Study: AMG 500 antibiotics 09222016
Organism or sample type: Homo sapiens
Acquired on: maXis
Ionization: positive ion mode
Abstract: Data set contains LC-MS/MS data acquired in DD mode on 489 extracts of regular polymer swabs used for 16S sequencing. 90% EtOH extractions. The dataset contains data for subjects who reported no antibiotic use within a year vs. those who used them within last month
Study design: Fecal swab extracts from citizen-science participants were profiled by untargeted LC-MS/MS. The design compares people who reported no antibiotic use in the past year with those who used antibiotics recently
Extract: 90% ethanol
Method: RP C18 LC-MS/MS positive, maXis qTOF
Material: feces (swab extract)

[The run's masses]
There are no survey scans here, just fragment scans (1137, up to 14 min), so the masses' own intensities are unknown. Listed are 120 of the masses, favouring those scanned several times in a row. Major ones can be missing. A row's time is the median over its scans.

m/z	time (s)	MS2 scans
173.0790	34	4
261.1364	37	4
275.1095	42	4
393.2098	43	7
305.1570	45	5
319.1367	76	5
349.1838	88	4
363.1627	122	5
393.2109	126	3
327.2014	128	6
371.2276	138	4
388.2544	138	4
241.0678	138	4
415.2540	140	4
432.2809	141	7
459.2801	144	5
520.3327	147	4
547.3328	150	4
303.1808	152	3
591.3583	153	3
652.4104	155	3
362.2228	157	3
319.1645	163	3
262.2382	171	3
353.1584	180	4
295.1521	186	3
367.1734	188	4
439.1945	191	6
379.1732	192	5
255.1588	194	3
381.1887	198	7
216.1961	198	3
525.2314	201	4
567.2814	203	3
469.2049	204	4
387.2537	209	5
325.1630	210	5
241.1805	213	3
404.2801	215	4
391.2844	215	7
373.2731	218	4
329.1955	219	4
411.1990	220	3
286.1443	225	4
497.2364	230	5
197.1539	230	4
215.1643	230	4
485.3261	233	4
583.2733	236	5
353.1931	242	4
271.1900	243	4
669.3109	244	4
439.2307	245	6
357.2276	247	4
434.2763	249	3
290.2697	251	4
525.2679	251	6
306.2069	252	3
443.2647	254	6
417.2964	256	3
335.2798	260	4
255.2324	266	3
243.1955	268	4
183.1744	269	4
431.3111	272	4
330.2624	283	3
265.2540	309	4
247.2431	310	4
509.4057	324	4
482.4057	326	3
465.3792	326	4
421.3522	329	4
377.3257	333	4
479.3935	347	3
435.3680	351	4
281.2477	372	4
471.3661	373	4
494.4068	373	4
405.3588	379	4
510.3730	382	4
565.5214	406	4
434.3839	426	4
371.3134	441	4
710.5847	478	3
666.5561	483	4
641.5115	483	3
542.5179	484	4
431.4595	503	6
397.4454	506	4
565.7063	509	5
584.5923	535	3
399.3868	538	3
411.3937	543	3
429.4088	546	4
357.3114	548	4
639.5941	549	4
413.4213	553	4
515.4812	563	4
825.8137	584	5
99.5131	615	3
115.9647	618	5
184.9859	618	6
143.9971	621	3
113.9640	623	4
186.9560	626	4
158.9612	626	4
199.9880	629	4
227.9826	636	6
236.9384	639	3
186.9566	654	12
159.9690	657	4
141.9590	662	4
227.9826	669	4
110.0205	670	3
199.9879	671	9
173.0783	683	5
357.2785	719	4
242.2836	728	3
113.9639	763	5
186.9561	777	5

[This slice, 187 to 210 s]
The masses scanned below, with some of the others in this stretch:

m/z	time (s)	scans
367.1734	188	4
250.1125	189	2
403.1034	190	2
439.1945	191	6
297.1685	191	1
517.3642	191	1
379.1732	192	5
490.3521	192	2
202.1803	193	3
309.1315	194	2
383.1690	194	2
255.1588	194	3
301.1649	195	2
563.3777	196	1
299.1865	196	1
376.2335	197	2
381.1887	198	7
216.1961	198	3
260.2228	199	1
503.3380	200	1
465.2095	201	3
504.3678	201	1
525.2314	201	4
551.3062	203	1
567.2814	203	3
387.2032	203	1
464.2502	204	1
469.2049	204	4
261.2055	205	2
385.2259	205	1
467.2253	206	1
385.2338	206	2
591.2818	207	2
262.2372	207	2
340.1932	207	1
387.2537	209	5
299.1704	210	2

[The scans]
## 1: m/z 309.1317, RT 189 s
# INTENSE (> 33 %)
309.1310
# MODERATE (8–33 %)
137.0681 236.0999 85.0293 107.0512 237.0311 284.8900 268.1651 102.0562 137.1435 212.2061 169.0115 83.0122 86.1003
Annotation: Tentative composition C14H22NaO6+. A better scan would help confirm this.

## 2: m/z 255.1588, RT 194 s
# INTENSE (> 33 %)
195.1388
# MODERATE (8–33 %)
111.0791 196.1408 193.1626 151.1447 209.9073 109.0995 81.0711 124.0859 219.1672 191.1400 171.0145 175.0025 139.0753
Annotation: Ion C14H23O4+, likely [M+H]+ of C14H22O4; structure open. A better scan would help confirm this.
Peak formulas, by exact mass:
81.0711 C6H9+
109.0995 C8H13+
111.0791 C7H11O+
139.0753 C8H11O2+
195.1388 C12H19O2+ (loss of C2H4O2)

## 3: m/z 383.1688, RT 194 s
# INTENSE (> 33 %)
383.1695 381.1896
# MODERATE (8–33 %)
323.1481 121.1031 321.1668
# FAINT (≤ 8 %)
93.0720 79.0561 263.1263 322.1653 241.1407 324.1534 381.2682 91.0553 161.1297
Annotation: Ion C17H28NaO8+, likely [M+Na]+ of C17H28O8; structure open.

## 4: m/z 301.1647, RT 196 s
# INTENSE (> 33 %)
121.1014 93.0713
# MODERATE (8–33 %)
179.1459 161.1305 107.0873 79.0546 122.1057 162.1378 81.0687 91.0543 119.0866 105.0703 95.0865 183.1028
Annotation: Ion C15H25O6+, likely [M+H]+ of C15H24O6; structure open.
Peak formulas, by exact mass:
79.0546 C6H7+
81.0687 C6H9+
91.0543 C7H7+
93.0713 C7H9+
95.0865 C7H11+
105.0703 C8H9+
107.0873 C8H11+
119.0866 C9H11+
121.1014 C9H13+
183.1028 C10H15O3+

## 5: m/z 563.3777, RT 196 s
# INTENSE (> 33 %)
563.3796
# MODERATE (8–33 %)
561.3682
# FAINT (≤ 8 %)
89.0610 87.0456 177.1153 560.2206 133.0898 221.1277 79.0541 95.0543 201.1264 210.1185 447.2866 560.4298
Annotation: Small ions: 89.0610 C4H9O2+, 87.0456 C4H7O2+. Possible markers: 89.0610 (polyethylene glycol unit). Formula: undetermined. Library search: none.

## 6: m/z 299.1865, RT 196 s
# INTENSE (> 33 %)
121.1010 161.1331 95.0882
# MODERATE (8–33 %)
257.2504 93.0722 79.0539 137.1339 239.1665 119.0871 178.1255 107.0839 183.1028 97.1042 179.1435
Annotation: Tentative composition C16H27O5+.
Peak formulas, by exact mass:
79.0539 C6H7+
107.0839 C8H11+
119.0871 C9H11+
121.1010 C9H13+
137.1339 C10H17+
161.1331 C12H17+
179.1435 C12H19O+
183.1028 C10H15O3+
239.1665 C14H23O3+ (loss of C2H4O2)
Structure candidates for C16H26O5 [M+H]+, most likely first:
Artemether, COC1OC2OC3(C)CCC4C(C)CCC(C1C)C24OO3 0.35
COC1OC(OC(C)=O)C23OCCC2C(C)CCC3C1C 0.14
CC1(C)OC2CCC3(C)OC(=O)OCC3C2(C)CCC1O 0.06
other 0.45

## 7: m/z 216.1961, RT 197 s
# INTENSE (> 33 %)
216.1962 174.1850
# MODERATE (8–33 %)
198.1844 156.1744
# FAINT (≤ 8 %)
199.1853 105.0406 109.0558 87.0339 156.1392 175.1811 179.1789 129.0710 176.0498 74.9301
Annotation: Ion C12H26NO2+, likely [M+H]+ of C12H25NO2; structure open. A better scan would help confirm this.
Peak formulas, by exact mass:
156.1744 C10H22N+ (loss of C2H4O2)
174.1850 C10H24NO+ (loss of C2H2O)
198.1844 C12H24NO+ (loss of H2O)
216.1962 precursor
Structure candidates for C12H25NO2 [M+H]+, most likely first:
CC(=O)NCCCCCCCCCCO (in silico) 0.13
CCCCCCCCN(CCO)C(C)=O (in silico) 0.04
other 0.83

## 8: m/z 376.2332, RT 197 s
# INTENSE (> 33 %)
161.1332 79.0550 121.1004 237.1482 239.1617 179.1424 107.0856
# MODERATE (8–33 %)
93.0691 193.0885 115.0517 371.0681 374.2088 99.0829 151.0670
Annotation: Tentative composition C18H34NO7+.
Peak formulas, by exact mass:
79.0550 C6H7+
93.0691 C7H9+
107.0856 C8H11+
121.1004 C9H13+
161.1332 C12H17+
179.1424 C12H19O+
239.1617 C14H23O3+

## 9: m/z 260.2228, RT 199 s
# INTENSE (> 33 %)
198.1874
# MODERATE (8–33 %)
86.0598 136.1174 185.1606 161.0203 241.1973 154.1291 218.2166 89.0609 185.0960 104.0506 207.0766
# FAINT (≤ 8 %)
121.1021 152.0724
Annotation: Tentative composition C14H30NO3+. A better scan would help confirm this.
Peak formulas, by exact mass:
86.0598 C4H8NO+
121.1021 C9H13+
198.1874 C12H24NO+ (loss of C2H6O2)
Structure candidates for C14H29NO3 [M+H]+, most likely first:
N-[2-(2-hydroxyethoxy)ethyl]decanamide, CCCCCCCCCC(=O)NCCOCCO 0.12
other 0.88

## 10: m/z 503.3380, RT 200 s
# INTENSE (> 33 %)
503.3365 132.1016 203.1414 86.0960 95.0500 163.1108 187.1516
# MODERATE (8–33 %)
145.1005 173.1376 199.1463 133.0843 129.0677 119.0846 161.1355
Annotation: Small ions: 86.0960 C5H12N+. Possible markers: 86.0960 (leucine or isoleucine immonium). Formula: undetermined. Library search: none.

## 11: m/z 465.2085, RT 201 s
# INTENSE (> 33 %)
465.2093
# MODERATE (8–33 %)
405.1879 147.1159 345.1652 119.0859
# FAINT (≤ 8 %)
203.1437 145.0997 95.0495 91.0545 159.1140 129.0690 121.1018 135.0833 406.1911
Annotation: Tentative composition C22H34NaO9+. A better scan would help confirm this.
Peak formulas, by exact mass:
91.0545 C7H7+
95.0495 C6H7O+
119.0859 C9H11+
121.1018 C9H13+
203.1437 C14H19O+
345.1652 C18H26NaO5+
405.1879 C20H30NaO7+ (loss of C2H4O2)
465.2093 precursor

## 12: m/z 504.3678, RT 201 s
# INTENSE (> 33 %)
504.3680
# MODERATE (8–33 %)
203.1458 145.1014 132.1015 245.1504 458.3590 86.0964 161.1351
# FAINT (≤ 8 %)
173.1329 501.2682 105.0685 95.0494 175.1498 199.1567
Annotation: Tentative composition C30H50NO5+. Likely class: Steroids and steroid derivatives.
Peak formulas, by exact mass:
86.0964 C5H12N+
95.0494 C6H7O+
105.0685 C8H9+
132.1015 C6H14NO2+
145.1014 C11H13+
173.1329 C13H17+
175.1498 C13H19+
458.3590 C29H48NO3+ (loss of CH2O2)
504.3680 precursor

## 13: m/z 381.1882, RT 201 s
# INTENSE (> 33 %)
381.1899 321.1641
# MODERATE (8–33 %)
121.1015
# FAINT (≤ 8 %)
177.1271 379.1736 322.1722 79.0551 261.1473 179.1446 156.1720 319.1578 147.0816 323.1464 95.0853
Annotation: Ion C18H30NaO7+, likely [M+Na]+ of C18H30O7; structure open. A better scan would help confirm this.
Peak formulas, by exact mass:
79.0551 C6H7+
95.0853 C7H11+
121.1015 C9H13+
147.0816 C10H11O+
179.1446 C12H19O+
321.1641 C16H26NaO5+ (loss of C2H4O2)
381.1899 precursor

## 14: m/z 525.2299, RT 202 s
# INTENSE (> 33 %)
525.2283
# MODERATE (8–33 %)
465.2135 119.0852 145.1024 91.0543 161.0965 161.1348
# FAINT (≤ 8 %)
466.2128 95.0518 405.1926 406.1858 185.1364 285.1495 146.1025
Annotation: Tentative composition C24H38NaO11+.
Peak formulas, by exact mass:
91.0543 C7H7+
119.0852 C9H11+
145.1024 C11H13+
161.0965 C11H13O+
525.2283 precursor

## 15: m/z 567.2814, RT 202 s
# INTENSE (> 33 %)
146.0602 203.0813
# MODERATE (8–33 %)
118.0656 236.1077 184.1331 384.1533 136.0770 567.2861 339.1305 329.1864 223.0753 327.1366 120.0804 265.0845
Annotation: Formula candidates: C30H39N4O7+, score 0.15. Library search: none.

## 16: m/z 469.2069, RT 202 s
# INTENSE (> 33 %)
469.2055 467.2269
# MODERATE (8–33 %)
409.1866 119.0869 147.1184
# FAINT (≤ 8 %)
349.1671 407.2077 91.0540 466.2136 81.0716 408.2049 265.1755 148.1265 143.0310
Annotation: Tentative composition C21H34NaO10+. Another ion of the same compound would help confirm this.
Peak formulas, by exact mass:
81.0716 C6H9+
91.0540 C7H7+
119.0869 C9H11+
143.0310 C4H8NaO4+
147.1184 C11H15+
265.1755 C14H26NaO3+
349.1671 C19H25O6+
407.2077 C20H32NaO7+ (loss of CH2O3)
469.2055 precursor

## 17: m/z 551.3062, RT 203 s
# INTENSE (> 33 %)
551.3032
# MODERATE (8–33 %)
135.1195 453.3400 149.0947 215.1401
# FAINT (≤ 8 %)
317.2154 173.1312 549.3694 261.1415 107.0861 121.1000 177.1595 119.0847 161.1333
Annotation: Formula: undetermined. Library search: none.

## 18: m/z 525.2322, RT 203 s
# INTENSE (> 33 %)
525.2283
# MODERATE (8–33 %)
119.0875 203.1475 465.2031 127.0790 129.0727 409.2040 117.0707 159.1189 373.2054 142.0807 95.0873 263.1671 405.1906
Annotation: Tentative composition C24H38NaO11+. A better scan would help confirm this.

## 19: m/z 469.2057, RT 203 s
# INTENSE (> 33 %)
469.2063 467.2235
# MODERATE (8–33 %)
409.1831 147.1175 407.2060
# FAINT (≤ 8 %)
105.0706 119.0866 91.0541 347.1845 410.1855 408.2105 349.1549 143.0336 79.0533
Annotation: Tentative composition C21H34NaO10+. Another ion of the same compound would help confirm this.
Peak formulas, by exact mass:
91.0541 C7H7+
105.0706 C8H9+
119.0866 C9H11+
143.0336 C6H7O4+
147.1175 C11H15+
407.2060 C20H32NaO7+ (loss of CH2O3)
409.1831 C19H30NaO8+ (loss of C2H4O2)
469.2063 precursor

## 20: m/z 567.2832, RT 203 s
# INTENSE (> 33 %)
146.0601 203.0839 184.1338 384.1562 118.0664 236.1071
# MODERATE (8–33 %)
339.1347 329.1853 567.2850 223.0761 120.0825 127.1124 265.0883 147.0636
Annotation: Tentative composition C30H39N4O7+.
Peak formulas, by exact mass:
118.0664 C8H8N+
120.0825 C8H10N+
127.1124 C8H15O+
146.0601 C9H8NO+
184.1338 C10H18NO2+
223.0761 C15H11O2+
236.1071 C16H14NO+
265.0883 C17H13O3+
339.1347 C19H19N2O4+
384.1562 C20H22N3O5+
567.2850 precursor

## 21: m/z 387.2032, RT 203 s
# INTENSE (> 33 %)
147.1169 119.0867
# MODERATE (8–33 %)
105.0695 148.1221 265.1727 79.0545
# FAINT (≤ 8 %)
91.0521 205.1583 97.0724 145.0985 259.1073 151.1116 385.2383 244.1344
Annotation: Ion C19H31O8+, likely [M+H]+ of C19H30O8; structure open. A better scan would help confirm this.
Peak formulas, by exact mass:
79.0545 C6H7+
105.0695 C8H9+
119.0867 C9H11+
147.1169 C11H15+
151.1116 C10H15O+
205.1583 C14H21O+
Structure candidates for C19H30O8 [M+H]+, most likely first:
Citroside A, CC(=O)C=C=C1C(C)(C)CC(O)CC1(C)OC1OC(CO)C(O)C(O)C1O 0.28
CC(=O)C1OC1C1=C(C)CC(OC2OC(CO)C(O)C(O)C2O)CC1(C)C 0.04
other 0.68

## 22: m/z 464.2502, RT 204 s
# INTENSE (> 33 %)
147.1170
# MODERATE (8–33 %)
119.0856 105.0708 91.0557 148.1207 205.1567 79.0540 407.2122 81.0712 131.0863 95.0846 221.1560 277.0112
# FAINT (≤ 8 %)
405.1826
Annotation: [M+NH4]+ of C21H34O10; probably CC(=CCC(COC1OC(CO)C(O)C(O)C1O)C(C)C(=O)O)CC1CC(C)C(=O)O1 or a near isomer.
Peak formulas, by exact mass:
79.0540 C6H7+
81.0712 C6H9+
91.0557 C7H7+
95.0846 C7H11+
105.0708 C8H9+
119.0856 C9H11+
131.0863 C10H11+
147.1170 C11H15+
205.1567 C14H21O+
221.1560 C14H21O2+

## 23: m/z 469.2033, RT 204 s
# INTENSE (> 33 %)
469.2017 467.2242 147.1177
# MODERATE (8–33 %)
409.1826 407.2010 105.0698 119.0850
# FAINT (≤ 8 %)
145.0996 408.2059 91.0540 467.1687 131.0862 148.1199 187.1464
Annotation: Appears at about the same time as scan 22, and together they fit one molecule, C21H34O10, as [M+NH4]+ there and [M+Na]+ here. That would make the ion C21H34NaO10+.
Peak formulas, by exact mass:
91.0540 C7H7+
105.0698 C8H9+
131.0862 C10H11+
147.1177 C11H15+
407.2010 C20H32NaO7+ (loss of CH2O3)
409.1826 C19H30NaO8+ (loss of C2H4O2)
469.2017 precursor

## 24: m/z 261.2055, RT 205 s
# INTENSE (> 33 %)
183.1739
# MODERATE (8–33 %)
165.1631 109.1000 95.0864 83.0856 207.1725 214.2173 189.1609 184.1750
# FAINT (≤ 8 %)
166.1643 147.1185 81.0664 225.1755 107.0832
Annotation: Ion C14H29O4+, likely [M+H]+ of C14H28O4; structure open.
Peak formulas, by exact mass:
83.0856 C6H11+
95.0864 C7H11+
109.1000 C8H13+
147.1185 C11H15+
165.1631 C12H21+
183.1739 C12H23O+ (loss of C2H6O3)
207.1725 C14H23O+ (loss of 3 H2O)
Structure candidates for C14H28O4 [M+H]+, most likely first:
3,11-dihydroxy-6,8-dimethyldodecanoic acid, CC(O)CCC(C)CC(C)CCC(O)CC(=O)O 0.17
3,14-dihydroxymyristic acid, O=C(O)CC(O)CCCCCCCCCCCO 0.07
CCCCCCCCCC(O)CC(O)CC(=O)O (in silico) 0.06
Ipurolic acid, CCCC(O)CCCCCCCC(O)CC(=O)O 0.04
3,5-dihydroxy-6,8,8-trimethylundecanoic acid, CCCC(C)(C)CC(C)C(O)CC(O)CC(=O)O 0.03
other 0.63

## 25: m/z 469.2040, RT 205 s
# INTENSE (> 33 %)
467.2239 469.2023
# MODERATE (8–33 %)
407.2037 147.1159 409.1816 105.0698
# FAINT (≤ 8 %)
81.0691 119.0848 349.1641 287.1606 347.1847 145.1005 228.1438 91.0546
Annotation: Elutes with scan 22, and together they fit one molecule, C21H34O10, as [M+NH4]+ there and [M+Na]+ here. The ion is then C21H34NaO10+.

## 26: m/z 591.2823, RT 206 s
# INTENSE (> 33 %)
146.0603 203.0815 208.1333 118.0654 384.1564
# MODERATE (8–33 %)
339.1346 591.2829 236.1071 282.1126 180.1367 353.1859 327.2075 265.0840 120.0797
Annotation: Tentative composition C32H39N4O7+.
Peak formulas, by exact mass:
118.0654 C8H8N+
120.0797 C8H10N+
146.0603 C9H8NO+
203.0815 C11H11N2O2+
208.1333 C12H18NO2+
236.1071 C16H14NO+
282.1126 C17H16NO3+
591.2829 precursor

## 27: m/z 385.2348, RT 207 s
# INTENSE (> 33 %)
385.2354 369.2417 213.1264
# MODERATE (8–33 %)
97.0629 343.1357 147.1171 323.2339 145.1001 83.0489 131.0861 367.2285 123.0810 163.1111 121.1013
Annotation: Ion C24H33O4+, likely [M+H]+ of C24H32O4; structure open. A better scan would help confirm this.
Peak formulas, by exact mass:
83.0489 C5H7O+
121.1013 C9H13+
123.0810 C8H11O+
131.0861 C10H11+
145.1001 C11H13+
147.1171 C11H15+
163.1111 C11H15O+
213.1264 C15H17O+
323.2339 C23H31O+ (loss of CH2O3)
367.2285 C24H31O3+ (loss of H2O)
385.2354 precursor
Structure candidates for C24H32O4 [M+H]+, most likely first:
CC(=O)C1(CCC(=O)O)CCC2C3C=CC4=CC(=O)CCC4(C)C3CCC21C 0.15
CC12CCC(=O)C=C1C=CC1C2CCC2(C)C1C1CCC1C2(O)CCC(=O)O 0.05
CC12CC3(CC3)C(=O)C=C1C=CC1C2CCC2(C)C1CCC2(O)CCC(=O)O 0.03
other 0.77

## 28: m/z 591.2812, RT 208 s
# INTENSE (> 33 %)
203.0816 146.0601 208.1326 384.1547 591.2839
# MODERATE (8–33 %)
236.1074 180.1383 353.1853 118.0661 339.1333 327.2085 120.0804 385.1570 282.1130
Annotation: Tentative composition C32H39N4O7+.
Peak formulas, by exact mass:
118.0661 C8H8N+
120.0804 C8H10N+
146.0601 C9H8NO+
180.1383 C11H18NO+
203.0816 C11H11N2O2+
208.1326 C12H18NO2+
236.1074 C16H14NO+
282.1130 C17H16NO3+
384.1547 C20H22N3O5+
591.2839 precursor

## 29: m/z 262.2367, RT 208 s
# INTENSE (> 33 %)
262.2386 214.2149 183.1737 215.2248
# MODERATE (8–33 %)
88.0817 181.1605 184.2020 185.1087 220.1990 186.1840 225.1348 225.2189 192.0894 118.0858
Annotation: Tentative composition C14H32NO3+. A better scan would help confirm this.
Peak formulas, by exact mass:
118.0858 C5H12NO2+
181.1605 C12H21O+
183.1737 C12H23O+
186.1840 C11H24NO+ (loss of C3H8O2)
214.2149 C13H28NO+ (loss of CH4O2)
262.2386 precursor

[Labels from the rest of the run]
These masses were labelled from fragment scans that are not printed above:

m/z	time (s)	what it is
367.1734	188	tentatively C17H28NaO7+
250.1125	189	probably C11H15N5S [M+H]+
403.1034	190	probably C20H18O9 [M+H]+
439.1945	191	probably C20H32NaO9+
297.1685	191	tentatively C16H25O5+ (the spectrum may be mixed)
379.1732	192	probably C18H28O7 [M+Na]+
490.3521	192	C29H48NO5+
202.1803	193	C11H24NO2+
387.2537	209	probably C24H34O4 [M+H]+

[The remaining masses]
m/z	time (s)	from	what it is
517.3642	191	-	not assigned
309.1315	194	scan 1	tentatively C14H22NaO6+
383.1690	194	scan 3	probably C17H28O8 [M+Na]+
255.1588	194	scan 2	probably C14H22O4 [M+H]+
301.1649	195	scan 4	probably C15H24O6 [M+H]+
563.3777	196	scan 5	not assigned
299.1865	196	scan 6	tentatively C16H27O5+
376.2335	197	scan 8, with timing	probably [M+NH4]+ of the molecule that gives 381.1887 (C18H30O7)
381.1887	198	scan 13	probably C18H30O7 [M+Na]+
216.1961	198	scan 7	probably C12H25NO2 [M+H]+
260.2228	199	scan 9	tentatively C14H30NO3+
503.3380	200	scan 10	not assigned
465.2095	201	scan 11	tentatively C22H34NaO9+
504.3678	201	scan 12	tentatively C30H50NO5+
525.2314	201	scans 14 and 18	tentatively C24H38NaO11+
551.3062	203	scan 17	not assigned
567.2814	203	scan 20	tentatively C30H39N4O7+
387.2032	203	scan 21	probably C19H30O8 [M+H]+
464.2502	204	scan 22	likely CC(=CCC(COC1OC(CO)C(O)C(O)C1O)C(C)C(=O)O)CC1CC(C)C(=O)O1 or an isomer, C21H34O10 [M+NH4]+
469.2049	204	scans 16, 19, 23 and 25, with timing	probably [M+Na]+ of the molecule that gives 464.2502 (C21H34O10)
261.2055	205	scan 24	probably C14H28O4 [M+H]+
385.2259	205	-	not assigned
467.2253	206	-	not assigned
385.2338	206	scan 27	probably C24H32O4 [M+H]+
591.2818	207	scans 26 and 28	tentatively C32H39N4O7+
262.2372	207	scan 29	tentatively C14H32NO3+
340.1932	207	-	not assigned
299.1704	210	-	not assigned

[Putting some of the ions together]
- At 198 s, 2 masses probably come from one molecule, C18H30O7: 381.1887 [M+Na]+ and 376.2335 [M+NH4]+.
- At 204 s, 2 masses probably come from one molecule, likely CC(=CCC(COC1OC(CO)C(O)C(O)C1O)C(C)C(=O)O)CC1CC(C)C(=O)O1 or an isomer (C21H34O10): 464.2502 [M+NH4]+ and 469.2049 [M+Na]+.